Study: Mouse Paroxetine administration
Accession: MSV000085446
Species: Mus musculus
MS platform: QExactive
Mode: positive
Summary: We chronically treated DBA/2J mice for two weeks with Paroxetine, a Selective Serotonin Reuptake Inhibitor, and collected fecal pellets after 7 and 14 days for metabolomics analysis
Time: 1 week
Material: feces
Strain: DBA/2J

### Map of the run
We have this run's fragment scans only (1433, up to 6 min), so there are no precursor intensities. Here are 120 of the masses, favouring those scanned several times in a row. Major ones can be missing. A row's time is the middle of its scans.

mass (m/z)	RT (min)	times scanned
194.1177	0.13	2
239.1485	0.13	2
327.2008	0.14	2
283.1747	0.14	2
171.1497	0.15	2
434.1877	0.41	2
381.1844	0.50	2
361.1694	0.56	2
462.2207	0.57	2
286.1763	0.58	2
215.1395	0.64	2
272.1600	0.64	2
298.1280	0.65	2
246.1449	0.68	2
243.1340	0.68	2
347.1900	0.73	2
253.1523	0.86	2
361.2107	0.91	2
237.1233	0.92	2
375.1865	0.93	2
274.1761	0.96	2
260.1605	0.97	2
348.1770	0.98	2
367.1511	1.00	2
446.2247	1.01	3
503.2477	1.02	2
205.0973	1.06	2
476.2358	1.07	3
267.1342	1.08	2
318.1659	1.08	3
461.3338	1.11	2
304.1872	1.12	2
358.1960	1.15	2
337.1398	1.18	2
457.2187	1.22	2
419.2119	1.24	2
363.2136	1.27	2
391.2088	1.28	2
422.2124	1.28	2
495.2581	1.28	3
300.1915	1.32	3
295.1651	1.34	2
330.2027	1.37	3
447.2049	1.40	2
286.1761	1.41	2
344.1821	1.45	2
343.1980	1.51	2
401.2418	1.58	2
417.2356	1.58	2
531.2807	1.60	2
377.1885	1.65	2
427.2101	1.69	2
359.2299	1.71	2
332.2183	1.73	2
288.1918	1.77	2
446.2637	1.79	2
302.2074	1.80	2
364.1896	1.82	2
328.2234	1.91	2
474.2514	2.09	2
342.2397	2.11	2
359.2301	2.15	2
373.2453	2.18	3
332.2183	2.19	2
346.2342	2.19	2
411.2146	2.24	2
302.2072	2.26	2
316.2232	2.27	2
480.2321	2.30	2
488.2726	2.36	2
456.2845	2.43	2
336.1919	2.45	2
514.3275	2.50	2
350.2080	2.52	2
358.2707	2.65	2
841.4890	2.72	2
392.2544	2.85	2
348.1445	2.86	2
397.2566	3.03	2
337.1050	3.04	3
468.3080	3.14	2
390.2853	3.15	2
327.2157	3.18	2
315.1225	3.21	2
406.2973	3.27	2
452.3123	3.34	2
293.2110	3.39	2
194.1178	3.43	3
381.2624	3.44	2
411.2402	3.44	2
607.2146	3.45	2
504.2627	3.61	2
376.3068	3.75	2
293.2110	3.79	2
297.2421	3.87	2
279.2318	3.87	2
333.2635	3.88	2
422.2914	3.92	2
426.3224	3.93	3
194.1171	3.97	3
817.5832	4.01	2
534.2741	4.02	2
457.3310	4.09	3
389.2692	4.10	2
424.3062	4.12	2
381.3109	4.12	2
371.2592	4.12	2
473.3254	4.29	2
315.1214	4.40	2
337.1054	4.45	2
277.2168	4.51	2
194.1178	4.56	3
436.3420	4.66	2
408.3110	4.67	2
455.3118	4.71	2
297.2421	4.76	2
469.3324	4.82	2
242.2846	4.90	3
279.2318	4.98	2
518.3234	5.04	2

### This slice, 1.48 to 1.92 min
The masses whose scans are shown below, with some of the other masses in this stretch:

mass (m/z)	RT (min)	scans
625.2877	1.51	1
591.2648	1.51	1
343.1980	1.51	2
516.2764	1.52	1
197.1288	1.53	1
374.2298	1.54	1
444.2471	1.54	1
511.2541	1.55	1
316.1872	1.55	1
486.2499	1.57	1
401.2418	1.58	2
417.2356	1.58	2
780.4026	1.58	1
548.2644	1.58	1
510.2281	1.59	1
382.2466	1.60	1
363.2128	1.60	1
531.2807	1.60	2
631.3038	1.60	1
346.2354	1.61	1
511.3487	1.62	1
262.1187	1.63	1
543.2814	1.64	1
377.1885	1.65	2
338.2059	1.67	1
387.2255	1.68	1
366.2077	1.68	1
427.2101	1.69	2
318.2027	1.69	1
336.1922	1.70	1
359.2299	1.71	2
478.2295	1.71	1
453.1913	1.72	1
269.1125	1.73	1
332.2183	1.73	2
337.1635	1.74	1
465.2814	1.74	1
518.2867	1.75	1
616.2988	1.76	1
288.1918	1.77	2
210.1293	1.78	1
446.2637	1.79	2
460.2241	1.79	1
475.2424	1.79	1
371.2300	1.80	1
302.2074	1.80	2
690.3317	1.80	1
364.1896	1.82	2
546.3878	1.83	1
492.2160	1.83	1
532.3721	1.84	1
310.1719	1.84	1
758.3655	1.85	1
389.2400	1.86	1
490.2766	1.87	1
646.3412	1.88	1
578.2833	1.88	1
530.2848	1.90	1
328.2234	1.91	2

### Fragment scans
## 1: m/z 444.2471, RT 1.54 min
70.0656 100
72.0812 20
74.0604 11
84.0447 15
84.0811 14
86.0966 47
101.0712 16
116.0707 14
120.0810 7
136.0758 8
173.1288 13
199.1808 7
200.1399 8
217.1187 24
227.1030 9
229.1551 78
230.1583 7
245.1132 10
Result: Tentative composition C19H34N5O7+. This scan alone may not settle the call.
Annotated peaks: 245.1132: C10H17N2O5+; 229.1551: C11H21N2O3+; 227.1030: C10H15N2O4+; 217.1187: C9H17N2O4+; 200.1399: C9H18N3O2+; 199.1808: C11H23N2O+; 173.1288: C8H17N2O2+; 136.0758: C8H10NO+; 116.0707: C5H10NO2+; 101.0712: C4H9N2O+; 86.0966: C5H12N+; 84.0811: C5H10N+; 84.0447: C4H6NO+; 74.0604: C3H8NO+; 72.0812: C4H10N+; 70.0656: C4H8N+

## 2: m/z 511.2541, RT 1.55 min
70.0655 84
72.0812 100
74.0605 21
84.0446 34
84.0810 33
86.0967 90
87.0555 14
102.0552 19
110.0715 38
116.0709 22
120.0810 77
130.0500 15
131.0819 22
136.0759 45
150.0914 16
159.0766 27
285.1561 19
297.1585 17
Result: Low-mass fragments fit 159.0766 C6H11N2O3+, 136.0759 C8H10NO+, 131.0819 C5H11N2O2+, 130.0500 C5H8NO3+, 116.0709 C5H10NO2+, 110.0715 C5H8N3+, 102.0552 C4H8NO2+, 87.0555 C3H7N2O+, 86.0967 C5H12N+, 84.0810 C5H10N+, 84.0446 C4H6NO+, 74.0605 C3H8NO+, 72.0812 C4H10N+, 70.0655 C4H8N+.

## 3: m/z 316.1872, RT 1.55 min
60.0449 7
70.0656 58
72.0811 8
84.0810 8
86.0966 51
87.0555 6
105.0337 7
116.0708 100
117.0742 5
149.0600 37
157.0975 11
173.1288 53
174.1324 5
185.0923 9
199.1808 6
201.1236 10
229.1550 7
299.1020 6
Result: C14H26N3O5+; most likely C14H25N3O5 as [M+H]+. No structure assigned.
Annotated peaks: 229.1550: C11H21N2O3+ (C3H5NO2 lost); 201.1236: C9H17N2O3+; 199.1808: C11H23N2O+; 185.0923: C8H13N2O3+; 173.1288: C8H17N2O2+; 157.0975: C7H13N2O2+; 149.0600: C9H9O2+; 116.0708: C5H10NO2+; 105.0337: C7H5O+; 87.0555: C3H7N2O+; 86.0966: C5H12N+; 84.0810: C5H10N+; 72.0811: C4H10N+; 70.0656: C4H8N+; 60.0449: C2H6NO+
Ranked candidates for C14H25N3O5 [M+H]+: Ser-Ile-Pro, CCC(C)C(NC(=O)C(N)CO)C(=O)N1CCCC1C(=O)O, p=0.17; Ser-Leu-Pro, CC(C)CC(NC(=O)C(N)CO)C(=O)N1CCCC1C(=O)O, p=0.05; Ile-Ser-Pro, CCC(C)C(N)C(=O)NC(CO)C(=O)N1CCCC1C(=O)O, p=0.05; something else, p=0.73

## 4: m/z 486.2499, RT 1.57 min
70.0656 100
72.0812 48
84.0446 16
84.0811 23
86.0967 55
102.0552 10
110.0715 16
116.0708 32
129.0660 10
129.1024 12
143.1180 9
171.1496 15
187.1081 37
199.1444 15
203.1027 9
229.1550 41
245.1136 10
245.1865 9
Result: Low-mass fragments fit 171.1496 C9H19N2O+, 129.1024 C6H13N2O+, 129.0660 C5H9N2O2+, 116.0708 C5H10NO2+, 110.0715 C5H8N3+, 102.0552 C4H8NO2+, 86.0967 C5H12N+, 84.0811 C5H10N+, 84.0446 C4H6NO+, 72.0812 C4H10N+, 70.0656 C4H8N+.

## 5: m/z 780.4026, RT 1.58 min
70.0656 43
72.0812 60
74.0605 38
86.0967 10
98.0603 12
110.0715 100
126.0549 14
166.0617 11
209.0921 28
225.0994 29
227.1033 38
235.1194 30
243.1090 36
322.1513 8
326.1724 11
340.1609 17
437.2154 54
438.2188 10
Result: Low-mass fragments fit 110.0715 C5H8N3+, 98.0603 C5H8NO+, 86.0967 C5H12N+, 74.0605 C3H8NO+, 72.0812 C4H10N+, 70.0656 C4H8N+.

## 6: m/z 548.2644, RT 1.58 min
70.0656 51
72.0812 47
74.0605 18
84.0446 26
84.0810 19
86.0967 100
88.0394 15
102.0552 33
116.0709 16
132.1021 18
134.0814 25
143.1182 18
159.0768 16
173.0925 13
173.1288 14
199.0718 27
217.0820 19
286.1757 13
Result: Low-mass fragments fit 173.1288 C8H17N2O2+, 173.0925 C7H13N2O3+, 159.0768 C6H11N2O3+, 143.1182 C7H15N2O+, 134.0814 C5H12NO3+, 132.1021 C6H14NO2+, 116.0709 C5H10NO2+, 102.0552 C4H8NO2+, 88.0394 C3H6NO2+, 86.0967 C5H12N+, 84.0810 C5H10N+, 84.0446 C4H6NO+, 74.0605 C3H8NO+, 72.0812 C4H10N+, 70.0656 C4H8N+. Formula candidates: C24H42N3O9S+ 0.13.

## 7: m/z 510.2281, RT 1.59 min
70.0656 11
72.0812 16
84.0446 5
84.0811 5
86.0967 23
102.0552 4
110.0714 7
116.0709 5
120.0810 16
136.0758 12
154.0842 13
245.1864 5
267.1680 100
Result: Low-mass fragments fit 116.0709 C5H10NO2+, 110.0714 C5H8N3+, 86.0967 C5H12N+, 84.0811 C5H10N+, 84.0446 C4H6NO+, 72.0812 C4H10N+, 70.0656 C4H8N+.

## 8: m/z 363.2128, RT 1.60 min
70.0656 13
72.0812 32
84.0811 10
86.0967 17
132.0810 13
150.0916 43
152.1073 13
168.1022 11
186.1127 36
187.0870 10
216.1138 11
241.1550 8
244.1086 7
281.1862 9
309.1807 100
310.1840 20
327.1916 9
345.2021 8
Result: C16H31N2O7+; most likely C16H30N2O7 as [M+H]+. No structure assigned.
Annotated peaks: 345.2021: C16H29N2O6+ (H2O lost); 327.1916: C16H27N2O5+ (2 H2O lost); 309.1807: C16H25N2O4+ (3 H2O lost); 281.1862: C15H25N2O3+; 241.1550: C12H21N2O3+; 216.1138: C14H16O2+•; 187.0870: C11H11N2O+; 186.1127: C9H16NO3+; 168.1022: C9H14NO2+; 152.1073: C9H14NO+; 150.0916: C9H12NO+; 132.0810: C9H10N+; 86.0967: C5H12N+; 84.0811: C5H10N+; 72.0812: C4H10N+; 70.0656: C4H8N+

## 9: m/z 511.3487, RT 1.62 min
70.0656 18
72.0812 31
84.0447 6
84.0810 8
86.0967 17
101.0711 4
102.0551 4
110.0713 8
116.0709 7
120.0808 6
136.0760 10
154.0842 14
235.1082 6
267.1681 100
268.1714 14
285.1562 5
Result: C24H48N4NaO6+; most likely C12H24N2O3 as [2M+Na]+. No structure assigned. This ion alone may not settle the call.
Annotated peaks: 285.1562: C12H21N4O4+; 235.1082: C12H15N2O3+; 154.0842: C6H13NNaO2+; 136.0760: C8H10NO+; 116.0709: C5H10NO2+; 110.0713: C5H8N3+; 102.0551: C4H8NO2+; 101.0711: C4H9N2O+; 86.0967: C5H12N+; 84.0810: C5H10N+; 84.0447: C4H6NO+; 72.0812: C4H10N+; 70.0656: C4H8N+

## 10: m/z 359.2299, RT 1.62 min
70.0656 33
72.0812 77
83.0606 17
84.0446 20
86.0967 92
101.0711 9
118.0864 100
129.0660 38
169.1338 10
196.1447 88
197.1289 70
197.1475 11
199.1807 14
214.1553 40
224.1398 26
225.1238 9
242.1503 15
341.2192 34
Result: C16H31N4O5+; most likely C16H30N4O5 as [M+H]+. No structure assigned.
Annotated peaks: 341.2192: C16H29N4O4+ (H2O lost); 242.1503: C11H20N3O3+; 225.1238: C11H17N2O3+; 224.1398: C11H18N3O2+; 214.1553: C10H20N3O2+; 199.1807: C11H23N2O+; 197.1289: C10H17N2O2+; 196.1447: C10H18N3O+; 169.1338: C9H17N2O+; 129.0660: C5H9N2O2+; 118.0864: C5H12NO2+; 101.0711: C4H9N2O+; 86.0967: C5H12N+; 84.0446: C4H6NO+; 83.0606: C4H7N2+; 72.0812: C4H10N+; 70.0656: C4H8N+
Ranked candidates for C16H30N4O5 [M+H]+: Gln-Leu-Val, CC(C)CC(NC(=O)C(N)CCC(N)=O)C(=O)NC(C(=O)O)C(C)C, p=0.12; Gln-Ile-Val, CCC(C)C(NC(=O)C(N)CCC(N)=O)C(=O)NC(C(=O)O)C(C)C, p=0.08; something else, p=0.80

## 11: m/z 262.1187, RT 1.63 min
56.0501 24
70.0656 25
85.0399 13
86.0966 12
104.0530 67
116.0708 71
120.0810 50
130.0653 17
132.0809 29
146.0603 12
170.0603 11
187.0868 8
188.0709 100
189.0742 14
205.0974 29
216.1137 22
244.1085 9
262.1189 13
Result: [M+H]+ of C13H15N3O3; probably Glycyl-tryptophan, NCC(=O)NC(Cc1c[nH]c2ccccc12)C(=O)O or a near isomer.
Annotated peaks: 262.1189: C13H16N3O3+ precursor; 244.1085: C13H14N3O2+ (H2O lost); 216.1137: C12H14N3O+ (CH2O2 lost); 205.0974: C11H13N2O2+ (C2H3NO lost); 188.0709: C11H10NO2+ (C2H6N2O lost); 187.0868: C11H11N2O+ (C2H5NO2 lost); 170.0603: C11H8NO+ (C2H8N2O2 lost); 146.0603: C9H8NO+; 132.0809: C9H10N+; 130.0653: C9H8N+; 116.0708: C5H10NO2+; 86.0966: C5H12N+; 85.0399: C3H5N2O+; 70.0656: C4H8N+; 56.0501: C3H6N+

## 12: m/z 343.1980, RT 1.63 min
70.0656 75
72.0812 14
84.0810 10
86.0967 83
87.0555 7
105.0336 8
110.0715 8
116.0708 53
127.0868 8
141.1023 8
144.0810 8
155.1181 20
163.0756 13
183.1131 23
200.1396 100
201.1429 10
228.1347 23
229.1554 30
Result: C15H27N4O5+; most likely C15H26N4O5 as [M+H]+. No structure assigned.
Annotated peaks: 229.1554: C11H21N2O3+; 228.1347: C10H18N3O3+; 200.1396: C9H18N3O2+; 183.1131: C9H15N2O2+; 163.0756: C10H11O2+; 155.1181: C8H15N2O+; 144.0810: C10H10N+; 141.1023: C7H13N2O+; 127.0868: C6H11N2O+; 116.0708: C5H10NO2+; 110.0715: C5H8N3+; 105.0336: C7H5O+; 87.0555: C3H7N2O+; 86.0967: C5H12N+; 84.0810: C5H10N+; 72.0812: C4H10N+; 70.0656: C4H8N+
Ranked candidates for C15H26N4O5 [M+H]+: Asn-Ile-Pro, CCC(C)C(NC(=O)C(N)CC(N)=O)C(=O)N1CCCC1C(=O)O, p=0.12; Asn-Leu-Pro, CC(C)CC(NC(=O)C(N)CC(N)=O)C(=O)N1CCCC1C(=O)O, p=0.06; something else, p=0.82

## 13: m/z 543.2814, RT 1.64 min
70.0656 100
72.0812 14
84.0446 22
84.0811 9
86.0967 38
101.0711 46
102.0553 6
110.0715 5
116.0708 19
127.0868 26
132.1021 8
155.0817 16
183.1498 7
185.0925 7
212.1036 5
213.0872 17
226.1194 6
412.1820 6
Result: Low-mass fragments fit 155.0817 C7H11N2O2+, 132.1021 C6H14NO2+, 127.0868 C6H11N2O+, 116.0708 C5H10NO2+, 110.0715 C5H8N3+, 102.0553 C4H8NO2+, 101.0711 C4H9N2O+, 86.0967 C5H12N+, 84.0811 C5H10N+, 84.0446 C4H6NO+, 72.0812 C4H10N+, 70.0656 C4H8N+. Formula candidates: C28H39N4O7+ 0.11.

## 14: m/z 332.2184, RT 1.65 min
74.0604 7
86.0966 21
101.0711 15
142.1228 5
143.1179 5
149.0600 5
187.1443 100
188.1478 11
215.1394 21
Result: C15H30N3O5+; most likely C15H29N3O5 as [M+H]+. No structure assigned.
Annotated peaks: 215.1394: C10H19N2O3+; 187.1443: C9H19N2O2+; 149.0600: C9H9O2+; 143.1179: C7H15N2O+; 142.1228: C8H16NO+; 101.0711: C4H9N2O+; 86.0966: C5H12N+; 74.0604: C3H8NO+
Ranked candidates for C15H29N3O5 [M+H]+: Thr-Leu-Val, CC(C)CC(NC(=O)C(N)C(C)O)C(=O)NC(C(=O)O)C(C)C, p=0.16; Thr-Ile-Val, CCC(C)C(NC(=O)C(N)C(C)O)C(=O)NC(C(=O)O)C(C)C, p=0.11; something else, p=0.73

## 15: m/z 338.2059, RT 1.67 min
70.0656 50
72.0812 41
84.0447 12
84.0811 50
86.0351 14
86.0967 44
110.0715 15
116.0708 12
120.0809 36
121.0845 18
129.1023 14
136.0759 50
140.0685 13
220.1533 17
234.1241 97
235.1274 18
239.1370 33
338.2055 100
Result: C15H29N3NaO4+; most likely C15H29N3O4 as [M+Na]+. No structure assigned. This ion alone may not settle the call.
Annotated peaks: 338.2055: C15H29N3NaO4+ precursor; 239.1370: C10H20N2NaO3+ (C5H9NO lost); 140.0685: C5H11NNaO2+; 136.0759: C8H10NO+; 129.1023: C6H13N2O+; 116.0708: C5H10NO2+; 110.0715: C5H8N3+; 86.0967: C5H12N+; 84.0811: C5H10N+; 84.0447: C4H6NO+; 72.0812: C4H10N+; 70.0656: C4H8N+

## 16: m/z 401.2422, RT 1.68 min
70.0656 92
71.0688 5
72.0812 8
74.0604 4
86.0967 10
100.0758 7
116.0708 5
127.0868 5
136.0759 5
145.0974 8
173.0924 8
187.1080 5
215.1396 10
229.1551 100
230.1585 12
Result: C18H33N4O6+; most likely C18H32N4O6 as [M+H]+. No structure assigned.
Annotated peaks: 229.1551: C11H21N2O3+; 215.1396: C10H19N2O3+; 187.1080: C8H15N2O3+; 173.0924: C7H13N2O3+; 145.0974: C6H13N2O2+; 136.0759: C8H10NO+; 127.0868: C6H11N2O+; 116.0708: C5H10NO2+; 100.0758: C5H10NO+; 86.0967: C5H12N+; 74.0604: C3H8NO+; 72.0812: C4H10N+; 70.0656: C4H8N+

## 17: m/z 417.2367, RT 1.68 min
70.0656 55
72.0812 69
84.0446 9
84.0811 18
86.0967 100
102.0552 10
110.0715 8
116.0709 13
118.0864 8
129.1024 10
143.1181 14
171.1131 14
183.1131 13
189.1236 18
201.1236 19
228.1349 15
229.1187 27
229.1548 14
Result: C18H33N4O7+; most likely C18H32N4O7 as [M+H]+. No structure assigned. Likely class: Polypeptides.
Annotated peaks: 229.1548: C11H21N2O3+; 229.1187: C10H17N2O4+; 228.1349: C10H18N3O3+; 201.1236: C9H17N2O3+; 189.1236: C8H17N2O3+; 183.1131: C9H15N2O2+; 171.1131: C8H15N2O2+; 143.1181: C7H15N2O+; 129.1024: C6H13N2O+; 118.0864: C5H12NO2+; 116.0709: C5H10NO2+; 110.0715: C5H8N3+; 102.0552: C4H8NO2+; 86.0967: C5H12N+; 84.0811: C5H10N+; 84.0446: C4H6NO+; 72.0812: C4H10N+; 70.0656: C4H8N+

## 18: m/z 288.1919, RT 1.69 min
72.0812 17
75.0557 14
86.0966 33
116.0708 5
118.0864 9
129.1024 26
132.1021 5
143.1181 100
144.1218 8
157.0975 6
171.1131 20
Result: C13H26N3O4+; most likely C13H25N3O4 as [M+H]+. No structure assigned.
Annotated peaks: 171.1131: C8H15N2O2+; 157.0975: C7H13N2O2+; 143.1181: C7H15N2O+; 132.1021: C6H14NO2+; 129.1024: C6H13N2O+; 118.0864: C5H12NO2+; 116.0708: C5H10NO2+; 86.0966: C5H12N+; 75.0557: C2H7N2O+; 72.0812: C4H10N+
Ranked candidates for C13H25N3O4 [M+H]+: Gly-Ile-Val, CCC(C)C(NC(=O)CN)C(=O)NC(C(=O)O)C(C)C, p=0.23; Gly-Leu-Val, CC(C)CC(NC(=O)CN)C(=O)NC(C(=O)O)C(C)C, p=0.07; something else, p=0.70

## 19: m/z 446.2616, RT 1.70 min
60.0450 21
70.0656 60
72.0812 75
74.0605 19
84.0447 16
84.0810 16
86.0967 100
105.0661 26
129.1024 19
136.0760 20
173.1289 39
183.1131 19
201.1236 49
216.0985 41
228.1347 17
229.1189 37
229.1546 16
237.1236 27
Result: Tentative composition C19H36N5O7+. This scan alone may not settle the call.
Annotated peaks: 237.1236: C12H17N2O3+; 229.1546: C11H21N2O3+; 229.1189: C10H17N2O4+; 228.1347: C10H18N3O3+; 216.0985: C8H14N3O4+; 201.1236: C9H17N2O3+; 183.1131: C9H15N2O2+; 173.1289: C8H17N2O2+; 136.0760: C8H10NO+; 129.1024: C6H13N2O+; 105.0661: C3H9N2O2+; 86.0967: C5H12N+; 84.0810: C5H10N+; 84.0447: C4H6NO+; 74.0605: C3H8NO+; 72.0812: C4H10N+; 70.0656: C4H8N+; 60.0450: C2H6NO+

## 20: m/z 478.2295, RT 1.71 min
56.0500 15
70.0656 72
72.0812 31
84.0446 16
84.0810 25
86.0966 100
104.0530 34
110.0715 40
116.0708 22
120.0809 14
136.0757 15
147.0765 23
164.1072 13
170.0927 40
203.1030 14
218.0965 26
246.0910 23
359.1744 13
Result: Low-mass fragments fit 147.0765 C5H11N2O3+, 116.0708 C5H10NO2+, 110.0715 C5H8N3+, 86.0966 C5H12N+, 84.0810 C5H10N+, 84.0446 C4H6NO+, 72.0812 C4H10N+, 70.0656 C4H8N+, 56.0500 C3H6N+. Formula candidates: C22H32N5O7+ 0.11.

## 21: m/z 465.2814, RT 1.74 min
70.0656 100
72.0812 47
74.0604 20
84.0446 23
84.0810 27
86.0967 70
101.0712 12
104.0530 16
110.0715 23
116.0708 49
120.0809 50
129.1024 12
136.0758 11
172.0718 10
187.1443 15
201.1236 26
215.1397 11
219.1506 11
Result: Low-mass fragments fit 172.0718 C6H10N3O3+, 116.0708 C5H10NO2+, 110.0715 C5H8N3+, 101.0712 C4H9N2O+, 86.0967 C5H12N+, 84.0810 C5H10N+, 84.0446 C4H6NO+, 74.0604 C3H8NO+, 72.0812 C4H10N+, 70.0656 C4H8N+. Formula candidates: C22H37N6O5+ 0.09.

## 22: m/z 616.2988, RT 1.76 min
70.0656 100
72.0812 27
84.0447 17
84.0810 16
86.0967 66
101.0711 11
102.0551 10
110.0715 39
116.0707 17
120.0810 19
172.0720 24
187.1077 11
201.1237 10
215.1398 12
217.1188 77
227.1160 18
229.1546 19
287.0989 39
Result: Low-mass fragments fit 116.0707 C5H10NO2+, 102.0551 C4H8NO2+, 101.0711 C4H9N2O+, 86.0967 C5H12N+, 84.0810 C5H10N+, 84.0447 C4H6NO+, 72.0812 C4H10N+, 70.0656 C4H8N+.

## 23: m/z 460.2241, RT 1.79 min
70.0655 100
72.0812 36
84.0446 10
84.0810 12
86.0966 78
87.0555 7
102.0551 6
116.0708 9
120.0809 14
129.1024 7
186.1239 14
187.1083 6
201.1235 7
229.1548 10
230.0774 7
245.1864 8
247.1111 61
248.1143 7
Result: C19H34N5O6S+; most likely C19H33N5O6S as [M+H]+. No structure assigned.
Annotated peaks: 245.1864: C12H25N2O3+; 230.0774: C8H12N3O5+; 229.1548: C11H21N2O3+; 201.1235: C9H17N2O3+; 187.1083: C8H15N2O3+; 186.1239: C8H16N3O2+; 129.1024: C6H13N2O+; 116.0708: C5H10NO2+; 102.0551: C4H8NO2+; 87.0555: C3H7N2O+; 86.0966: C5H12N+; 84.0810: C5H10N+; 84.0446: C4H6NO+; 72.0812: C4H10N+; 70.0655: C4H8N+
Ranked candidates for C19H33N5O6S [M+H]+: CSCCC(NC(=O)C1CCCN1C(=O)C(NC(=O)C(N)CC(N)=O)C(C)C)C(=O)O (in silico), p=0.18; something else, p=0.82

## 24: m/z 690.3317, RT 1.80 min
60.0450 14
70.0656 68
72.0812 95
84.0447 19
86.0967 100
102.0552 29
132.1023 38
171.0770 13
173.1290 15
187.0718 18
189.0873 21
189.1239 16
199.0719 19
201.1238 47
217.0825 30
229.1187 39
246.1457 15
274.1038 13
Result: C28H48N7O13+; most likely C28H47N7O13 as [M+H]+. No structure assigned.
Annotated peaks: 229.1187: C10H17N2O4+; 201.1238: C9H17N2O3+; 199.0719: C8H11N2O4+; 189.1239: C8H17N2O3+; 189.0873: C7H13N2O4+; 187.0718: C7H11N2O4+; 173.1290: C8H17N2O2+; 171.0770: C7H11N2O3+; 132.1023: C6H14NO2+; 102.0552: C4H8NO2+; 86.0967: C5H12N+; 84.0447: C4H6NO+; 72.0812: C4H10N+; 70.0656: C4H8N+; 60.0450: C2H6NO+

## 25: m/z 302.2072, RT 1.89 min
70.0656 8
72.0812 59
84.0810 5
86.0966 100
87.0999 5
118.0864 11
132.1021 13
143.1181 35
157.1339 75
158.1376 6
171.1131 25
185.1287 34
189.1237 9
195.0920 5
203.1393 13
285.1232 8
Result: C14H28N3O4+; most likely C14H27N3O4 as [M+H]+. No structure assigned.
Annotated peaks: 203.1393: C9H19N2O3+ (C5H9NO lost); 189.1237: C8H17N2O3+; 185.1287: C9H17N2O2+; 171.1131: C8H15N2O2+; 157.1339: C8H17N2O+; 143.1181: C7H15N2O+; 132.1021: C6H14NO2+; 118.0864: C5H12NO2+; 86.0966: C5H12N+; 84.0810: C5H10N+; 72.0812: C4H10N+; 70.0656: C4H8N+

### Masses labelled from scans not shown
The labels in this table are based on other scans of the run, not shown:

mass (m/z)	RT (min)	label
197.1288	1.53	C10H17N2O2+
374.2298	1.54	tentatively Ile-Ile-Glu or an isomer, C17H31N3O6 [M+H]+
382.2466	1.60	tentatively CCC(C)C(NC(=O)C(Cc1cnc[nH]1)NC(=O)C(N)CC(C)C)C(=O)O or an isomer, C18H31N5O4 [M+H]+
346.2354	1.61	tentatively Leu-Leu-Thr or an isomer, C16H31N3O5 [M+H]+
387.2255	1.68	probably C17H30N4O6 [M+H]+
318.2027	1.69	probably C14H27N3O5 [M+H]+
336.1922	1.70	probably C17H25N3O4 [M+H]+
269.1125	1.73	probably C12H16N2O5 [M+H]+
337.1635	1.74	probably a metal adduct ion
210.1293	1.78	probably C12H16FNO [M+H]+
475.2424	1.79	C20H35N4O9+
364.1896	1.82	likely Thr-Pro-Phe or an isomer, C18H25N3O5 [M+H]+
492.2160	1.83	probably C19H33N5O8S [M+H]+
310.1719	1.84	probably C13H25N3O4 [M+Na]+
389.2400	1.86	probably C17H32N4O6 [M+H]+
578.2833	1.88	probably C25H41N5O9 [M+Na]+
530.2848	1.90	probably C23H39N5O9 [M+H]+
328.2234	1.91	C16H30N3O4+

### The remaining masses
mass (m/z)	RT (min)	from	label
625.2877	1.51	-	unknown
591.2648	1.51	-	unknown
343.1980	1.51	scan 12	probably C15H26N4O5 [M+H]+
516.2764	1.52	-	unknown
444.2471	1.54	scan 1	tentatively C19H34N5O7+
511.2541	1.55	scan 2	unknown
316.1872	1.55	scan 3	probably C14H25N3O5 [M+H]+
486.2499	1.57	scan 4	unknown
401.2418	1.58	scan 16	probably C18H32N4O6 [M+H]+
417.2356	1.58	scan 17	probably C18H32N4O7 [M+H]+
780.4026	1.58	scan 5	unknown
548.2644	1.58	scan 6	unknown
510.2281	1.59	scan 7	unknown
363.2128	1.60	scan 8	probably C16H30N2O7 [M+H]+
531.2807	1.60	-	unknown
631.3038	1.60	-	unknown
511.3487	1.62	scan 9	probably C12H24N2O3 [2M+Na]+
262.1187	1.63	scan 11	likely Glycyl-tryptophan or an isomer, C13H15N3O3 [M+H]+
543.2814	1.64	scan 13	unknown
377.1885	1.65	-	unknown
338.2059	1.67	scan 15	probably C15H29N3O4 [M+Na]+
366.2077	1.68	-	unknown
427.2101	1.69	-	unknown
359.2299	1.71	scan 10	probably C16H30N4O5 [M+H]+
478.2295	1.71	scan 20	unknown
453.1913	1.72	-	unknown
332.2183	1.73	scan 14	probably C15H29N3O5 [M+H]+
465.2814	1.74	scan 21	unknown
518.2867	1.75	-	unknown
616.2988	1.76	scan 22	unknown
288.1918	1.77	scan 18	probably C13H25N3O4 [M+H]+
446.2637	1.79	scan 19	tentatively C19H36N5O7+
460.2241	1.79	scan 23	probably C19H33N5O6S [M+H]+
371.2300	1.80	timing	probably [M+H-H2O]+ of the molecule that gives 389.2400 (C17H32N4O6)
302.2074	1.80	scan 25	probably C14H27N3O4 [M+H]+
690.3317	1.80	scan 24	probably C28H47N7O13 [M+H]+
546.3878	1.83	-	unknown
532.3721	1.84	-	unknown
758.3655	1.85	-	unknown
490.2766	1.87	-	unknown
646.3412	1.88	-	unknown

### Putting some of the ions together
- At 1.86 min, 2 masses probably come from one molecule, C17H32N4O6: 389.2400 [M+H]+ and 371.2300 [M+H-H2O]+.